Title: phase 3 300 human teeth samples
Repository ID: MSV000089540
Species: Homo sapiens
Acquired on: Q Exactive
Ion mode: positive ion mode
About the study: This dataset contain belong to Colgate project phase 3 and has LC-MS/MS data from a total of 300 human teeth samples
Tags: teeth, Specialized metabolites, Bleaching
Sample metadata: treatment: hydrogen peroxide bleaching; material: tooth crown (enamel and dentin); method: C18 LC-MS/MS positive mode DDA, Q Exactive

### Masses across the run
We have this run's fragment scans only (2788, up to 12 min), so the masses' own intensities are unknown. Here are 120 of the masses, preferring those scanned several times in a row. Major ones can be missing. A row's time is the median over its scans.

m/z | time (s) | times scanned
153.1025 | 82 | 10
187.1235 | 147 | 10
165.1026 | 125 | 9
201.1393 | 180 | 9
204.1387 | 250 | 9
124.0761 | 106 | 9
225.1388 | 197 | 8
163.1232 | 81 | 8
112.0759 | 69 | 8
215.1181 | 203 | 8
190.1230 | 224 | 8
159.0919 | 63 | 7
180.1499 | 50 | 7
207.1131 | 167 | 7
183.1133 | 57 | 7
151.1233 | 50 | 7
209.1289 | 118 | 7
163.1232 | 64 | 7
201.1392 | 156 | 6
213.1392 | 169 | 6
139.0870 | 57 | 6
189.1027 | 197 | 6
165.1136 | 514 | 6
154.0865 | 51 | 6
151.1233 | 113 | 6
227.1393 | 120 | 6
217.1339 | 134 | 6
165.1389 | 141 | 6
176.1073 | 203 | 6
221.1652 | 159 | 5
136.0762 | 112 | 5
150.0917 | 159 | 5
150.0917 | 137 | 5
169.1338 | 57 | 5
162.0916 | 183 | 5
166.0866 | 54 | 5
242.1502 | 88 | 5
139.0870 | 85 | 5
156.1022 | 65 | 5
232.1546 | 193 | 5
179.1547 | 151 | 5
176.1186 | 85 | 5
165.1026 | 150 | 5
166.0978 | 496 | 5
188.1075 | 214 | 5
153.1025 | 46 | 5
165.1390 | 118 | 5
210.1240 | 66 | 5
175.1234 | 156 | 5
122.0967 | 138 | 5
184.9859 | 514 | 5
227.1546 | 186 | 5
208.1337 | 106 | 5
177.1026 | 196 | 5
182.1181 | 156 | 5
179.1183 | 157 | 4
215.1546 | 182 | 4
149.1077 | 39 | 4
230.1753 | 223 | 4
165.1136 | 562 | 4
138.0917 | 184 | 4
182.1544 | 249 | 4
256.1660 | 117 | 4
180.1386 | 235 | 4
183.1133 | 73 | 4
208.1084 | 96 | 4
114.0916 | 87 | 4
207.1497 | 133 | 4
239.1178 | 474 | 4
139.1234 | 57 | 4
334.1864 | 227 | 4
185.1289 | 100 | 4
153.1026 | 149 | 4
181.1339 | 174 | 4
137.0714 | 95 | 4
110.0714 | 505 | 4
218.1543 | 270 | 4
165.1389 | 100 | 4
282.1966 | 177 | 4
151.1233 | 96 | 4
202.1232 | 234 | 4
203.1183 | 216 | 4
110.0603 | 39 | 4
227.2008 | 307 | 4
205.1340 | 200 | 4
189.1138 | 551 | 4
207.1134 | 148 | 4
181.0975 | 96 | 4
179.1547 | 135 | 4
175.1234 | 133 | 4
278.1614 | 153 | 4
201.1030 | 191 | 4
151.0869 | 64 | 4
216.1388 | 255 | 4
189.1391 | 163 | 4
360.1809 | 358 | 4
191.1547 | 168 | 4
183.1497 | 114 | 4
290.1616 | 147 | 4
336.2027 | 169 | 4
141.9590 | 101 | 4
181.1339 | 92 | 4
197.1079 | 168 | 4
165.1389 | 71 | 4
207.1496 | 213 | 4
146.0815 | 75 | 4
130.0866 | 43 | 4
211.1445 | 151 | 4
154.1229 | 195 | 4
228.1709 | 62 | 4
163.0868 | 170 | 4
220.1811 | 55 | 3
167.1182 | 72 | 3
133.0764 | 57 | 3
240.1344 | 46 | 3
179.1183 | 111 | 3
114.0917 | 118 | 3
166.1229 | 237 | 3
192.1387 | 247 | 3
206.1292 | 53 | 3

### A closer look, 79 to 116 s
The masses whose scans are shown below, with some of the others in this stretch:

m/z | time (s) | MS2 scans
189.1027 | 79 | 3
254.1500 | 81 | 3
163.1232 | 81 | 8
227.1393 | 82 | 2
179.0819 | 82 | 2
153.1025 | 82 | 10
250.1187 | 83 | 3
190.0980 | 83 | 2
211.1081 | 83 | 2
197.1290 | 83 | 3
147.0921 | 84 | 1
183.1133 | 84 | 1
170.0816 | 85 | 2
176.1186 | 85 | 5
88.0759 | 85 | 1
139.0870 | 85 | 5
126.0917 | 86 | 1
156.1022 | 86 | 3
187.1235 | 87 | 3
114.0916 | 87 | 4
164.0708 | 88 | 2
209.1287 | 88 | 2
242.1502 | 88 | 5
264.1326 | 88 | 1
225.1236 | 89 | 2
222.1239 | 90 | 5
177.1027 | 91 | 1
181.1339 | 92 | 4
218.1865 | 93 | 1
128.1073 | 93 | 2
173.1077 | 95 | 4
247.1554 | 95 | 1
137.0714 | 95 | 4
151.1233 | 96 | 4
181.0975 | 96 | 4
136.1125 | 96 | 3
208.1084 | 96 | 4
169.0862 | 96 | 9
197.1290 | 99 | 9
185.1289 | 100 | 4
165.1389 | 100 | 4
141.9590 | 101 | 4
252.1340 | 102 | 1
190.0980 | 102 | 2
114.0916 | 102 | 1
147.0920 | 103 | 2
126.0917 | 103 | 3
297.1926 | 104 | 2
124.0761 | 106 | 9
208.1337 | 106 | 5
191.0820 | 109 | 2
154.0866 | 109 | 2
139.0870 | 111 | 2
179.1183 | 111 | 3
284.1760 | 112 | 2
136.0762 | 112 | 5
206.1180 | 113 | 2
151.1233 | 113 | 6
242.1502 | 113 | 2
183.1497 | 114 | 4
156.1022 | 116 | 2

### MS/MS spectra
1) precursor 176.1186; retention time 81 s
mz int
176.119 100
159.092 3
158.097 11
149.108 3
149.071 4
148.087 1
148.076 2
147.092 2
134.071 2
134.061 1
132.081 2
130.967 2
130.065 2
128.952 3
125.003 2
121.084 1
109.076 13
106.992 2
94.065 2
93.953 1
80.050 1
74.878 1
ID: Tentative composition C10H14N3+. Confidence 0.63.
Annotated peaks: 176.119 = C10H14N3+ precursor | 159.092 = C10H11N2+ loss of NH3 | 149.108 = C9H13N2+ loss of HCN | 148.087 = C8H10N3+ loss of C2H4 | 147.092 = C9H11N2+ loss of CH3N | 134.071 = C7H8N3+ loss of C3H6 | 132.081 = C9H10N+ loss of CH4N2 | 130.065 = C9H8N+ loss of CH6N2 | 109.076 = C6H9N2+ loss of C4H5N | 94.065 = C6H8N+ loss of C4H6N2 | 80.050 = C5H6N+ loss of C5H8N2

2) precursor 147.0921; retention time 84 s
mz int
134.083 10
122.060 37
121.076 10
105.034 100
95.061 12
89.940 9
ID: Tentative composition C9H11N2+. The call may need more than this one scan. Much of the strong signal is not assigned to this ion.

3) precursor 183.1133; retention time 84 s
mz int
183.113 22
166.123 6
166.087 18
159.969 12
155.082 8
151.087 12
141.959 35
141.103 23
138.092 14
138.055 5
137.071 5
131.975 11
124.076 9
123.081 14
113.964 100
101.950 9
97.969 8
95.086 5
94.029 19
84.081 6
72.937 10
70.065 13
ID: Tentative composition C9H15N2O2+. A better scan would help confirm this. Much of the strong signal is not assigned to this ion.

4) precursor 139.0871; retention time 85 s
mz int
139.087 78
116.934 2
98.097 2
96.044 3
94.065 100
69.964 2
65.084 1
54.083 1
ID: Ion formula C7H11N2O+; adduct and structure open. A better scan would help confirm this. Confidence 0.92.
Annotated peaks: 139.087 = C7H11N2O+ precursor | 94.065 = C6H8N+ loss of CH3NO

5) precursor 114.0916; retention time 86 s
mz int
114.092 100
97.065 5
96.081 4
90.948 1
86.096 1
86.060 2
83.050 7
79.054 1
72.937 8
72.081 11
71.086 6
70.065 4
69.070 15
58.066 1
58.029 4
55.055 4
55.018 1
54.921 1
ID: Likely formula C6H11NO ([M+H]+, ion C6H12NO+). Confidence 0.78.
Chance of each structure for C6H11NO [M+H]+: Caprolactam, OC1=NCCCCC1 0.28 | not listed 0.72
Annotated peaks: 114.092 = C6H12NO+ precursor | 97.065 = C6H9O+ loss of NH3 | 96.081 = C6H10N+ loss of H2O | 86.096 = C5H12N+ loss of CO | 86.060 = C4H8NO+ loss of C2H4 | 83.050 = C5H7O+ loss of CH5N | 79.054 = C6H7+ loss of H2O + NH3 | 72.081 = C4H10N+ loss of C2H2O | 71.086 = C5H11+ loss of HNCO | 70.065 = C4H8N+ loss of C2H4O | 69.070 = C5H9+ loss of CH3NO | 58.066 = C3H8N+ loss of C3H4O | 58.029 = C2H4NO+ loss of C4H8 | 55.055 = C4H7+ loss of C2H5NO | 55.018 = C3H3O+ loss of C3H9N

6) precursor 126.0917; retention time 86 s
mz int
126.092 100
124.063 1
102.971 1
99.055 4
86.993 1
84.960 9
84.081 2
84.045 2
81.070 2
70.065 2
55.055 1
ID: Tentative composition C7H12NO+.

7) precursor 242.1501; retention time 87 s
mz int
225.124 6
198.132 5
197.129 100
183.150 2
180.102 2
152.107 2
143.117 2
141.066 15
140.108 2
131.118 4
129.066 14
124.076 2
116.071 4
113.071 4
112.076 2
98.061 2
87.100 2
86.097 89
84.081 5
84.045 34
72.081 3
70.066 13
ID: Tentatively CC(C)CC1NC(=O)C(CCC(N)=O)NC1=O or a related isomer (C11H19N3O3, [M+H]+). Confidence 0.51. Likely class: Carboxylic acids and derivatives.
Annotated peaks: 225.124 = C11H17N2O3+ loss of NH3 | 197.129 = C10H17N2O2+ loss of CH3NO | 141.066 = C6H9N2O2+ loss of C5H11NO | 129.066 = C5H9N2O2+ loss of C6H11NO | 113.071 = C5H9N2O+ loss of C6H11NO2 | 86.097 = C5H12N+ loss of C6H8N2O3 | 84.081 = C5H10N+ loss of C6H10N2O3 | 84.045 = C4H6NO+ loss of C7H14N2O2 | 70.066 = C4H8N+ loss of C7H12N2O3

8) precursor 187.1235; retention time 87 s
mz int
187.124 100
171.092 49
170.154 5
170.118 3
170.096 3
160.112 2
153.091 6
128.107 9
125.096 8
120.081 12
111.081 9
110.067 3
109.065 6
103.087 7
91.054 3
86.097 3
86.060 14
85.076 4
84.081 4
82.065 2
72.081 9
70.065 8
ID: Tentative composition C12H15N2+. The call may need more than this one scan. Confidence 0.63.
Annotated peaks: 187.124 = C12H15N2+ precursor | 171.092 = C11H11N2+ loss of CH4 | 170.096 = C12H12N+ loss of NH3 | 160.112 = C11H14N+ loss of HCN | 120.081 = C8H10N+ loss of C4H5N | 91.054 = C7H7+ loss of C5H8N2 | 85.076 = C4H9N2+ loss of C8H6 | 84.081 = C5H10N+ loss of C7H5N | 82.065 = C5H8N+ loss of C7H7N | 72.081 = C4H10N+ loss of C8H5N | 70.065 = C4H8N+ loss of C8H7N

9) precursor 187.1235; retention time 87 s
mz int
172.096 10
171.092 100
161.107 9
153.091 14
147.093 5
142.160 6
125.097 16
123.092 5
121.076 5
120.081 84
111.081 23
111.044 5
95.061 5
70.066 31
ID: Ranked ion formulas (unconfirmed): C12H15N2+, score 0.84. Top candidate: [M+H]+ of C12H14N2. If C12H15N2+: peaks explained: 171.092 C11H11N2+, 161.107 C10H13N2+, 147.093 C9H11N2+, 123.092 C7H11N2+, 121.076 C7H9N2+, 120.081 C8H10N+, 95.061 C5H7N2+, 70.066 C4H8N+.

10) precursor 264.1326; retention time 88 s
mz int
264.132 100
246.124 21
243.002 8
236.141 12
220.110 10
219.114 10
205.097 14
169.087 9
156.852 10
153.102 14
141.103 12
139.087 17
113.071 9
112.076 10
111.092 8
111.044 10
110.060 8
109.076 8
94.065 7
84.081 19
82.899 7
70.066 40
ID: Comes out with scan 7, and the two masses fit one molecule, C11H19N3O3, as [M+H]+ there and [M+Na]+ here. That would make the ion C11H19N3NaO3+.
Annotated peaks: 264.132 = C11H19N3NaO3+ precursor | 205.097 = C11H13N2O2+ | 169.087 = C9H13O3+ loss of C2H6N3Na | 153.102 = C8H13N2O+ loss of C3H6NNaO2 | 141.103 = C7H13N2O+ loss of C4H6NNaO2 | 139.087 = C7H11N2O+ loss of C4H8NNaO2 | 113.071 = C5H9N2O+ loss of C6H10NNaO2 | 112.076 = C6H10NO+ loss of C5H9N2NaO2 | 111.092 = C6H11N2+ loss of C5H8NNaO3 | 111.044 = C6H7O2+ loss of C5H12N3NaO | 110.060 = C6H8NO+ loss of C5H11N2NaO2 | 109.076 = C6H9N2+ loss of C5H10NNaO3 | 94.065 = C6H8N+ loss of C5H11N2NaO3 | 84.081 = C5H10N+ loss of C6H9N2NaO3 | 70.066 = C4H8N+ loss of C7H11N2NaO3

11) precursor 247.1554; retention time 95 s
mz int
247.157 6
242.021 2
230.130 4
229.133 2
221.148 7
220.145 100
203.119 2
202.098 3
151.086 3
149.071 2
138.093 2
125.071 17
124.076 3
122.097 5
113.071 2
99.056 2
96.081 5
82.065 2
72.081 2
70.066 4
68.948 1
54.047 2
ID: Formula only (level 4): ion C13H19N4O+; adduct uncertain.
Annotated peaks: 247.157 = C13H19N4O+ precursor | 220.145 = C12H18N3O+ loss of HCN | 125.071 = C6H9N2O+ loss of C7H10N2 | 122.097 = C8H12N+ loss of C5H7N3O | 96.081 = C6H10N+ loss of C7H9N3O | 70.066 = C4H8N+ loss of C9H11N3O

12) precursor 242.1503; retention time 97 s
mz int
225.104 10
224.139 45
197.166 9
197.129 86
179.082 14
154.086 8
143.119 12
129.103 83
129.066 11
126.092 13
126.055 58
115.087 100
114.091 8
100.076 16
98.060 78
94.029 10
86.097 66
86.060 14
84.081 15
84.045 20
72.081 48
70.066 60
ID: Tentative composition C11H20N3O3+. Confidence 0.90.
Annotated peaks: 224.139 = C11H18N3O2+ loss of H2O | 197.129 = C10H17N2O2+ loss of CH3NO | 179.082 = C9H11N2O2+ | 154.086 = C8H12NO2+ loss of C3H8N2O | 143.119 = C7H15N2O+ loss of C4H5NO2 | 129.103 = C6H13N2O+ loss of C5H7NO2 | 129.066 = C5H9N2O2+ loss of C6H11NO | 126.092 = C7H12NO+ loss of C4H8N2O2 | 126.055 = C6H8NO2+ loss of C5H12N2O | 115.087 = C5H11N2O+ loss of C6H9NO2 | 114.091 = C6H12NO+ loss of C5H8N2O2 | 100.076 = C5H10NO+ loss of C6H10N2O2 | 98.060 = C5H8NO+ loss of C6H12N2O2 | 94.029 = C5H4NO+ loss of C6H16N2O2 | 86.097 = C5H12N+ loss of C6H8N2O3 | 86.060 = C4H8NO+ loss of C7H12N2O2 | 84.081 = C5H10N+ loss of C6H10N2O3 | 84.045 = C4H6NO+ loss of C7H14N2O2 | 72.081 = C4H10N+ loss of C7H10N2O3 | 70.066 = C4H8N+ loss of C7H12N2O3

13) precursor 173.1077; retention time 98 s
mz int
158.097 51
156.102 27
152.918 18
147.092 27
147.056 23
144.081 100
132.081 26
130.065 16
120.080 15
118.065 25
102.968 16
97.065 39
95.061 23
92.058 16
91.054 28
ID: Ion formula C11H13N2+; adduct and structure open. Confidence 0.99.
Annotated peaks: 147.092 = C9H11N2+ loss of C2H2 | 144.081 = C10H10N+ loss of CH3N | 132.081 = C9H10N+ loss of C2H3N | 130.065 = C9H8N+ loss of C2H5N | 120.080 = C8H10N+ loss of C3H3N | 118.065 = C8H8N+ loss of C3H5N | 95.061 = C5H7N2+ loss of C6H6 | 91.054 = C7H7+ loss of C4H6N2

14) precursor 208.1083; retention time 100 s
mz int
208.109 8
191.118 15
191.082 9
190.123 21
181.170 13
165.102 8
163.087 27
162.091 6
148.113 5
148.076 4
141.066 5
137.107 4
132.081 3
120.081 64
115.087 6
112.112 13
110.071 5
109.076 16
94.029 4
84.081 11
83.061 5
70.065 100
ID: Ion formula C10H14N3O2+; adduct and structure open. Confidence 0.99.
Annotated peaks: 208.109 = C10H14N3O2+ precursor | 191.082 = C10H11N2O2+ loss of NH3 | 165.102 = C9H13N2O+ loss of HNCO | 163.087 = C9H11N2O+ loss of CH3NO | 148.076 = C9H10NO+ loss of CH4N2O | 141.066 = C6H9N2O2+ loss of C4H5N | 120.081 = C8H10N+ loss of C2H4N2O2 | 115.087 = C5H11N2O+ loss of C5H3NO | 112.112 = C7H14N+ loss of C3N2O2 | 110.071 = C5H8N3+ loss of C5H6O2 | 109.076 = C6H9N2+ loss of C4H5NO2 | 84.081 = C5H10N+ loss of C5H4N2O2 | 83.061 = C4H7N2+ loss of C6H7NO2 | 70.065 = C4H8N+ loss of C6H6N2O2

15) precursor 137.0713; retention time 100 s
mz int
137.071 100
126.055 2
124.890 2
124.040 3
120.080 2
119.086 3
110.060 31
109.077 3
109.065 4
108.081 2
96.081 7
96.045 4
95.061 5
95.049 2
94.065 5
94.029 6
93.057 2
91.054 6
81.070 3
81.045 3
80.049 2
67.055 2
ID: Ion formula C7H9N2O+; adduct and structure open. Confidence 0.98.
Annotated peaks: 137.071 = C7H9N2O+ precursor | 110.060 = C6H8NO+ loss of HCN | 109.077 = C6H9N2+ loss of CO | 96.045 = C5H6NO+ loss of C2H3N | 95.061 = C5H7N2+ loss of C2H2O | 95.049 = C6H7O+ loss of CH2N2 | 94.065 = C6H8N+ loss of HNCO | 94.029 = C5H4NO+ loss of C2H5N | 81.070 = C6H9+ loss of CN2O | 81.045 = C4H5N2+ loss of C3H4O | 80.049 = C5H6N+ loss of C2H3NO | 67.055 = C5H7+ loss of C2H2N2O

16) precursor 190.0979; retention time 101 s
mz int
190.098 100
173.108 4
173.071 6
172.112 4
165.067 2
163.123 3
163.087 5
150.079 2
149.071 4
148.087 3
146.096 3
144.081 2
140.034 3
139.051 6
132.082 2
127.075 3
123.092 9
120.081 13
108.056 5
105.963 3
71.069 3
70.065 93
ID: Tentative composition C10H12N3O+. Confidence 0.55.
Annotated peaks: 190.098 = C10H12N3O+ precursor | 173.071 = C10H9N2O+ loss of NH3 | 163.087 = C9H11N2O+ loss of HCN | 149.071 = C8H9N2O+ loss of C2H3N | 123.092 = C7H11N2+ loss of C3HNO | 120.081 = C8H10N+ loss of C2H2N2O | 108.056 = C5H6N3+ loss of C5H6O | 70.065 = C4H8N+ loss of C6H4N2O

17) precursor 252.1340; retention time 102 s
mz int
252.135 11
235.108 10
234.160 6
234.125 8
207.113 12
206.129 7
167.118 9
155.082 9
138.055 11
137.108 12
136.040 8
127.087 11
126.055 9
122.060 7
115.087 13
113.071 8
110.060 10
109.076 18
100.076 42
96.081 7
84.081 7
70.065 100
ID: Likely formula C12H17N3O3 ([M+H]+, ion C12H18N3O3+). A better scan would help confirm this. Confidence 0.74.
Annotated peaks: 252.135 = C12H18N3O3+ precursor | 235.108 = C12H15N2O3+ loss of NH3 | 207.113 = C11H15N2O2+ loss of CH3NO | 206.129 = C11H16N3O+ loss of CH2O2 | 167.118 = C9H15N2O+ loss of C3H3NO2 | 155.082 = C7H11N2O2+ loss of C5H7NO | 138.055 = C7H8NO2+ loss of C5H10N2O | 137.108 = C8H13N2+ loss of C4H5NO3 | 136.040 = C7H6NO2+ loss of C5H12N2O | 127.087 = C6H11N2O+ loss of C6H7NO2 | 126.055 = C6H8NO2+ loss of C6H10N2O | 122.060 = C7H8NO+ loss of C5H10N2O2 | 115.087 = C5H11N2O+ loss of C7H7NO2 | 113.071 = C5H9N2O+ loss of C7H9NO2 | 110.060 = C6H8NO+ loss of C6H10N2O2 | 109.076 = C6H9N2+ loss of C6H9NO3 | 100.076 = C5H10NO+ loss of C7H8N2O2 | 96.081 = C6H10N+ loss of C6H8N2O3 | 84.081 = C5H10N+ loss of C7H8N2O3 | 70.065 = C4H8N+ loss of C8H10N2O3

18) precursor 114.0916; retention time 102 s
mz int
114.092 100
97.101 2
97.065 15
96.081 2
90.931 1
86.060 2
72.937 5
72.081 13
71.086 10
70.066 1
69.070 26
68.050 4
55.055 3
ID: Ion formula C6H12NO+; adduct and structure open. Confidence 1.00.
Annotated peaks: 114.092 = C6H12NO+ precursor | 97.065 = C6H9O+ loss of NH3 | 96.081 = C6H10N+ loss of H2O | 86.060 = C4H8NO+ loss of C2H4 | 72.081 = C4H10N+ loss of C2H2O | 71.086 = C5H11+ loss of HNCO | 70.066 = C4H8N+ loss of C2H4O | 69.070 = C5H9+ loss of CH3NO | 68.050 = C4H6N+ loss of C2H6O | 55.055 = C4H7+ loss of C2H5NO

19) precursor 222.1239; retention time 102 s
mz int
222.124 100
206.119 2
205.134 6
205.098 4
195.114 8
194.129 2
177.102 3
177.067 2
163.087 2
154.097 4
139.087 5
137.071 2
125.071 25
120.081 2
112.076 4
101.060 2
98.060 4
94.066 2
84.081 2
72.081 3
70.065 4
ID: Ion formula C11H16N3O2+; adduct and structure open. Confidence 0.97.
Annotated peaks: 222.124 = C11H16N3O2+ precursor | 205.098 = C11H13N2O2+ loss of NH3 | 195.114 = C10H15N2O2+ loss of HCN | 194.129 = C10H16N3O+ loss of CO | 177.102 = C10H13N2O+ loss of CH3NO | 177.067 = C9H9N2O2+ loss of C2H7N | 163.087 = C9H11N2O+ loss of C2H5NO | 154.097 = C7H12N3O+ loss of C4H4O | 139.087 = C7H11N2O+ loss of C4H5NO | 137.071 = C7H9N2O+ loss of C4H7NO | 125.071 = C6H9N2O+ loss of C5H7NO | 120.081 = C8H10N+ loss of C3H6N2O2 | 112.076 = C6H10NO+ loss of C5H6N2O | 101.060 = C5H9O2+ loss of C6H7N3 | 98.060 = C5H8NO+ loss of C6H8N2O | 94.066 = C6H8N+ loss of C5H8N2O2 | 84.081 = C5H10N+ loss of C6H6N2O2 | 72.081 = C4H10N+ loss of C7H6N2O2 | 70.065 = C4H8N+ loss of C7H8N2O2

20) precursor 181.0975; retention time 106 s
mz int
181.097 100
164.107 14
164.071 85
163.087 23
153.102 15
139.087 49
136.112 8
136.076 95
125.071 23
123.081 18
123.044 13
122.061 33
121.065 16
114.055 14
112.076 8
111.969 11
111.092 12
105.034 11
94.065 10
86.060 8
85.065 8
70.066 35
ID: Ion formula C9H13N2O2+; adduct and structure open. Confidence 1.00.
Annotated peaks: 181.097 = C9H13N2O2+ precursor | 164.071 = C9H10NO2+ loss of NH3 | 163.087 = C9H11N2O+ loss of H2O | 153.102 = C8H13N2O+ loss of CO | 139.087 = C7H11N2O+ loss of C2H2O | 136.076 = C8H10NO+ loss of CH3NO | 125.071 = C6H9N2O+ loss of C3H4O | 123.081 = C8H11O+ loss of CH2N2O | 123.044 = C7H7O2+ loss of C2H6N2 | 122.061 = C7H8NO+ loss of C2H5NO | 121.065 = C8H9O+ loss of CH4N2O | 114.055 = C5H8NO2+ loss of C4H5N | 112.076 = C6H10NO+ loss of C3H3NO | 111.092 = C6H11N2+ loss of C3H2O2 | 105.034 = C7H5O+ loss of C2H8N2O | 94.065 = C6H8N+ loss of C3H5NO2 | 86.060 = C4H8NO+ loss of C5H5NO | 85.065 = C5H9O+ loss of C4H4N2O | 70.066 = C4H8N+ loss of C5H5NO2

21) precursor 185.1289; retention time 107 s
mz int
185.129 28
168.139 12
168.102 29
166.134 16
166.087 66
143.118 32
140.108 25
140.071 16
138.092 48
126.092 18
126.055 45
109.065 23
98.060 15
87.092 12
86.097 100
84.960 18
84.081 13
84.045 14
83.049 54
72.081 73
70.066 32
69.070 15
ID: Ion formula C9H17N2O2+; adduct and structure open. Confidence 0.98.
Annotated peaks: 185.129 = C9H17N2O2+ precursor | 168.102 = C9H14NO2+ loss of NH3 | 143.118 = C7H15N2O+ loss of C2H2O | 140.108 = C8H14NO+ loss of CH3NO | 140.071 = C7H10NO2+ loss of C2H7N | 138.092 = C8H12NO+ loss of CH5NO | 126.092 = C7H12NO+ loss of C2H5NO | 126.055 = C6H8NO2+ loss of C3H9N | 109.065 = C7H9O+ loss of C2H8N2O | 98.060 = C5H8NO+ loss of C4H9NO | 87.092 = C4H11N2+ loss of C5H6O2 | 86.097 = C5H12N+ loss of C4H5NO2 | 84.081 = C5H10N+ loss of C4H7NO2 | 84.045 = C4H6NO+ loss of C5H11NO | 83.049 = C5H7O+ loss of C4H10N2O | 72.081 = C4H10N+ loss of C5H7NO2 | 70.066 = C4H8N+ loss of C5H9NO2 | 69.070 = C5H9+ loss of C4H8N2O2

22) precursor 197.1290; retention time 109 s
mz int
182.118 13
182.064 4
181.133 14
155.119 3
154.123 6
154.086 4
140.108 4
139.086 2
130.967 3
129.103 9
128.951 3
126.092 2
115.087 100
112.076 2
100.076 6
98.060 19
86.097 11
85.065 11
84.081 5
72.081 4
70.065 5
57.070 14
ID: Tentative composition C10H17N2O2+. Confidence 0.76.
Annotated peaks: 154.123 = C9H16NO+ loss of HNCO | 129.103 = C6H13N2O+ loss of C4H4O | 115.087 = C5H11N2O+ loss of C5H6O | 100.076 = C5H10NO+ loss of C5H7NO | 98.060 = C5H8NO+ loss of C5H9NO | 86.097 = C5H12N+ loss of C5H5NO2 | 85.065 = C5H9O+ loss of C5H8N2O | 84.081 = C5H10N+ loss of C5H7NO2 | 70.065 = C4H8N+ loss of C6H9NO2 | 57.070 = C4H9+ loss of C6H8N2O2

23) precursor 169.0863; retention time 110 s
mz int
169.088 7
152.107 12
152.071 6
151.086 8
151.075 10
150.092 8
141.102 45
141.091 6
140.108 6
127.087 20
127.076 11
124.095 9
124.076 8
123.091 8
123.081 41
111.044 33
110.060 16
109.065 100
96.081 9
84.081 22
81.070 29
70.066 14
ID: Mass differences fit C2H2O to 127.076, CH2O2 to 123.081, C2H4O2 to 109.065. By mass alone: 141.091 C8H13O2+, 127.087 C6H11N2O+, 127.076 C7H11O2+, 124.076 C7H10NO+, 123.081 C8H11O+, 111.044 C6H7O2+, 110.060 C6H8NO+, 109.065 C7H9O+, 96.081 C6H10N+, 81.070 C6H9+.

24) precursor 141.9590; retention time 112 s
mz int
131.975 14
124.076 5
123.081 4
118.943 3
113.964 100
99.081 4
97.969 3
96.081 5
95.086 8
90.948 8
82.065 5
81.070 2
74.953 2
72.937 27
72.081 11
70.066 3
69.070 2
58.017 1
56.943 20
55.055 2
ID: Probably not a sample metabolite as such: iron adduct ion, FeC3H4NO2+. Confidence 0.97.

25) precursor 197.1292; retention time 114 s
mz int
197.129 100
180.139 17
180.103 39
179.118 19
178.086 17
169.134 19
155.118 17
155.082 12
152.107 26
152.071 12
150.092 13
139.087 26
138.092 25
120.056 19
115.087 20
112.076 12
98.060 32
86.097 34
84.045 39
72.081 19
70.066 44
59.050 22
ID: Tentative composition C10H17N2O2+. Confidence 0.86.
Annotated peaks: 197.129 = C10H17N2O2+ precursor | 180.103 = C10H14NO2+ loss of NH3 | 179.118 = C10H15N2O+ loss of H2O | 169.134 = C9H17N2O+ loss of CO | 155.118 = C8H15N2O+ loss of C2H2O | 155.082 = C7H11N2O2+ loss of C3H6 | 152.107 = C9H14NO+ loss of CH3NO | 152.071 = C8H10NO2+ loss of C2H7N | 150.092 = C9H12NO+ loss of CH5NO | 139.087 = C7H11N2O+ loss of C3H6O | 138.092 = C8H12NO+ loss of C2H5NO | 115.087 = C5H11N2O+ loss of C5H6O | 112.076 = C6H10NO+ loss of C4H7NO | 98.060 = C5H8NO+ loss of C5H9NO | 86.097 = C5H12N+ loss of C5H5NO2 | 84.045 = C4H6NO+ loss of C6H11NO | 72.081 = C4H10N+ loss of C6H7NO2 | 70.066 = C4H8N+ loss of C6H9NO2 | 59.050 = C3H7O+ loss of C7H10N2O

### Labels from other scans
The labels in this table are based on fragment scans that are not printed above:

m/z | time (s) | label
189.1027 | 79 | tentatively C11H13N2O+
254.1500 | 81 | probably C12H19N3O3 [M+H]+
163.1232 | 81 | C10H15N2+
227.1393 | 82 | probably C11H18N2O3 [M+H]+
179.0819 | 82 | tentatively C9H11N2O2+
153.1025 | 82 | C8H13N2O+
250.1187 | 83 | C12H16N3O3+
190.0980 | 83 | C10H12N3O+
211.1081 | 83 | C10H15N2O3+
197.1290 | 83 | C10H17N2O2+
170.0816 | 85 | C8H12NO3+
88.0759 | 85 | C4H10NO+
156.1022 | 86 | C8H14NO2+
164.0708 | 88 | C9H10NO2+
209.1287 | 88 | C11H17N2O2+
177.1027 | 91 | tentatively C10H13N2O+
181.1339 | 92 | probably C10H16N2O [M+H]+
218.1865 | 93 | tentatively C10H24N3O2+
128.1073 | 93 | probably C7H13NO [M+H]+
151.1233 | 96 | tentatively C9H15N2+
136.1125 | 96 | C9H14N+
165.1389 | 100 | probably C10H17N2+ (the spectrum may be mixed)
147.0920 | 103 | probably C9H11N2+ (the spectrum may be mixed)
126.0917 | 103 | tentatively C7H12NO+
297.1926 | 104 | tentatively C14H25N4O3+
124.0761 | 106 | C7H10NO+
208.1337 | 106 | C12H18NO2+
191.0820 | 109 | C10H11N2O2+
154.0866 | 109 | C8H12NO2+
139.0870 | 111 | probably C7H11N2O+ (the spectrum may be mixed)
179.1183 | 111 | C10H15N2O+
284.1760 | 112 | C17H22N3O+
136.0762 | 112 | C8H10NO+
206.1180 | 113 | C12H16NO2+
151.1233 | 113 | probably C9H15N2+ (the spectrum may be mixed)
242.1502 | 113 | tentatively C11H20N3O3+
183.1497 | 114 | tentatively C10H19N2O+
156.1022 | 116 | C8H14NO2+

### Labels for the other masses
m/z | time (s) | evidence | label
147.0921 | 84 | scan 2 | tentatively C9H11N2+ (the spectrum may be mixed)
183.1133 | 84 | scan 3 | tentatively C9H15N2O2+ (the spectrum may be mixed)
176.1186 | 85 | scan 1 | tentatively C10H14N3+
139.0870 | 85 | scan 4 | probably C7H11N2O+
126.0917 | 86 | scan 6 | tentatively C7H12NO+
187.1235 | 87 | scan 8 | tentatively C12H15N2+
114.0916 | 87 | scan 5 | probably C6H11NO [M+H]+
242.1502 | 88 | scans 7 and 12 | tentatively CC(C)CC1NC(=O)C(CCC(N)=O)NC1=O or an isomer, C11H19N3O3 [M+H]+
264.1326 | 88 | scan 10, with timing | probably [M+Na]+ of the molecule that gives 242.1502 (tentatively CC(C)CC1NC(=O)C(CCC(N)=O)NC1=O or an isomer)
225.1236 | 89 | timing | probably [M+H-NH3]+ of the molecule that gives 242.1502 (tentatively CC(C)CC1NC(=O)C(CCC(N)=O)NC1=O or an isomer)
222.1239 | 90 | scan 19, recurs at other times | C11H16N3O2+ (perhaps background, or a peak's tail)
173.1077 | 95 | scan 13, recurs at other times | C11H13N2+ (perhaps background, or a peak's tail)
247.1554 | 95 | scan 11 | C13H19N4O+
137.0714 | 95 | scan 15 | C7H9N2O+
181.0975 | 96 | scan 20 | C9H13N2O2+
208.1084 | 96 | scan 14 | C10H14N3O2+
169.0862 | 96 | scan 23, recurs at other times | no label (perhaps background, or a peak's tail)
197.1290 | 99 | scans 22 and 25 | tentatively C10H17N2O2+
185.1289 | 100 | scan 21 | C9H17N2O2+
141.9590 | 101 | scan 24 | probably an iron adduct ion
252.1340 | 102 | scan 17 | probably C12H17N3O3 [M+H]+
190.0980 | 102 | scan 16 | tentatively C10H12N3O+
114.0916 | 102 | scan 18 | C6H12NO+

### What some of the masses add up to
- At 88 s, 3 masses probably come from one molecule, tentatively CC(C)CC1NC(=O)C(CCC(N)=O)NC1=O or an isomer (C11H19N3O3): 242.1502 [M+H]+, 264.1326 [M+Na]+ and 225.1236 [M+H-NH3]+.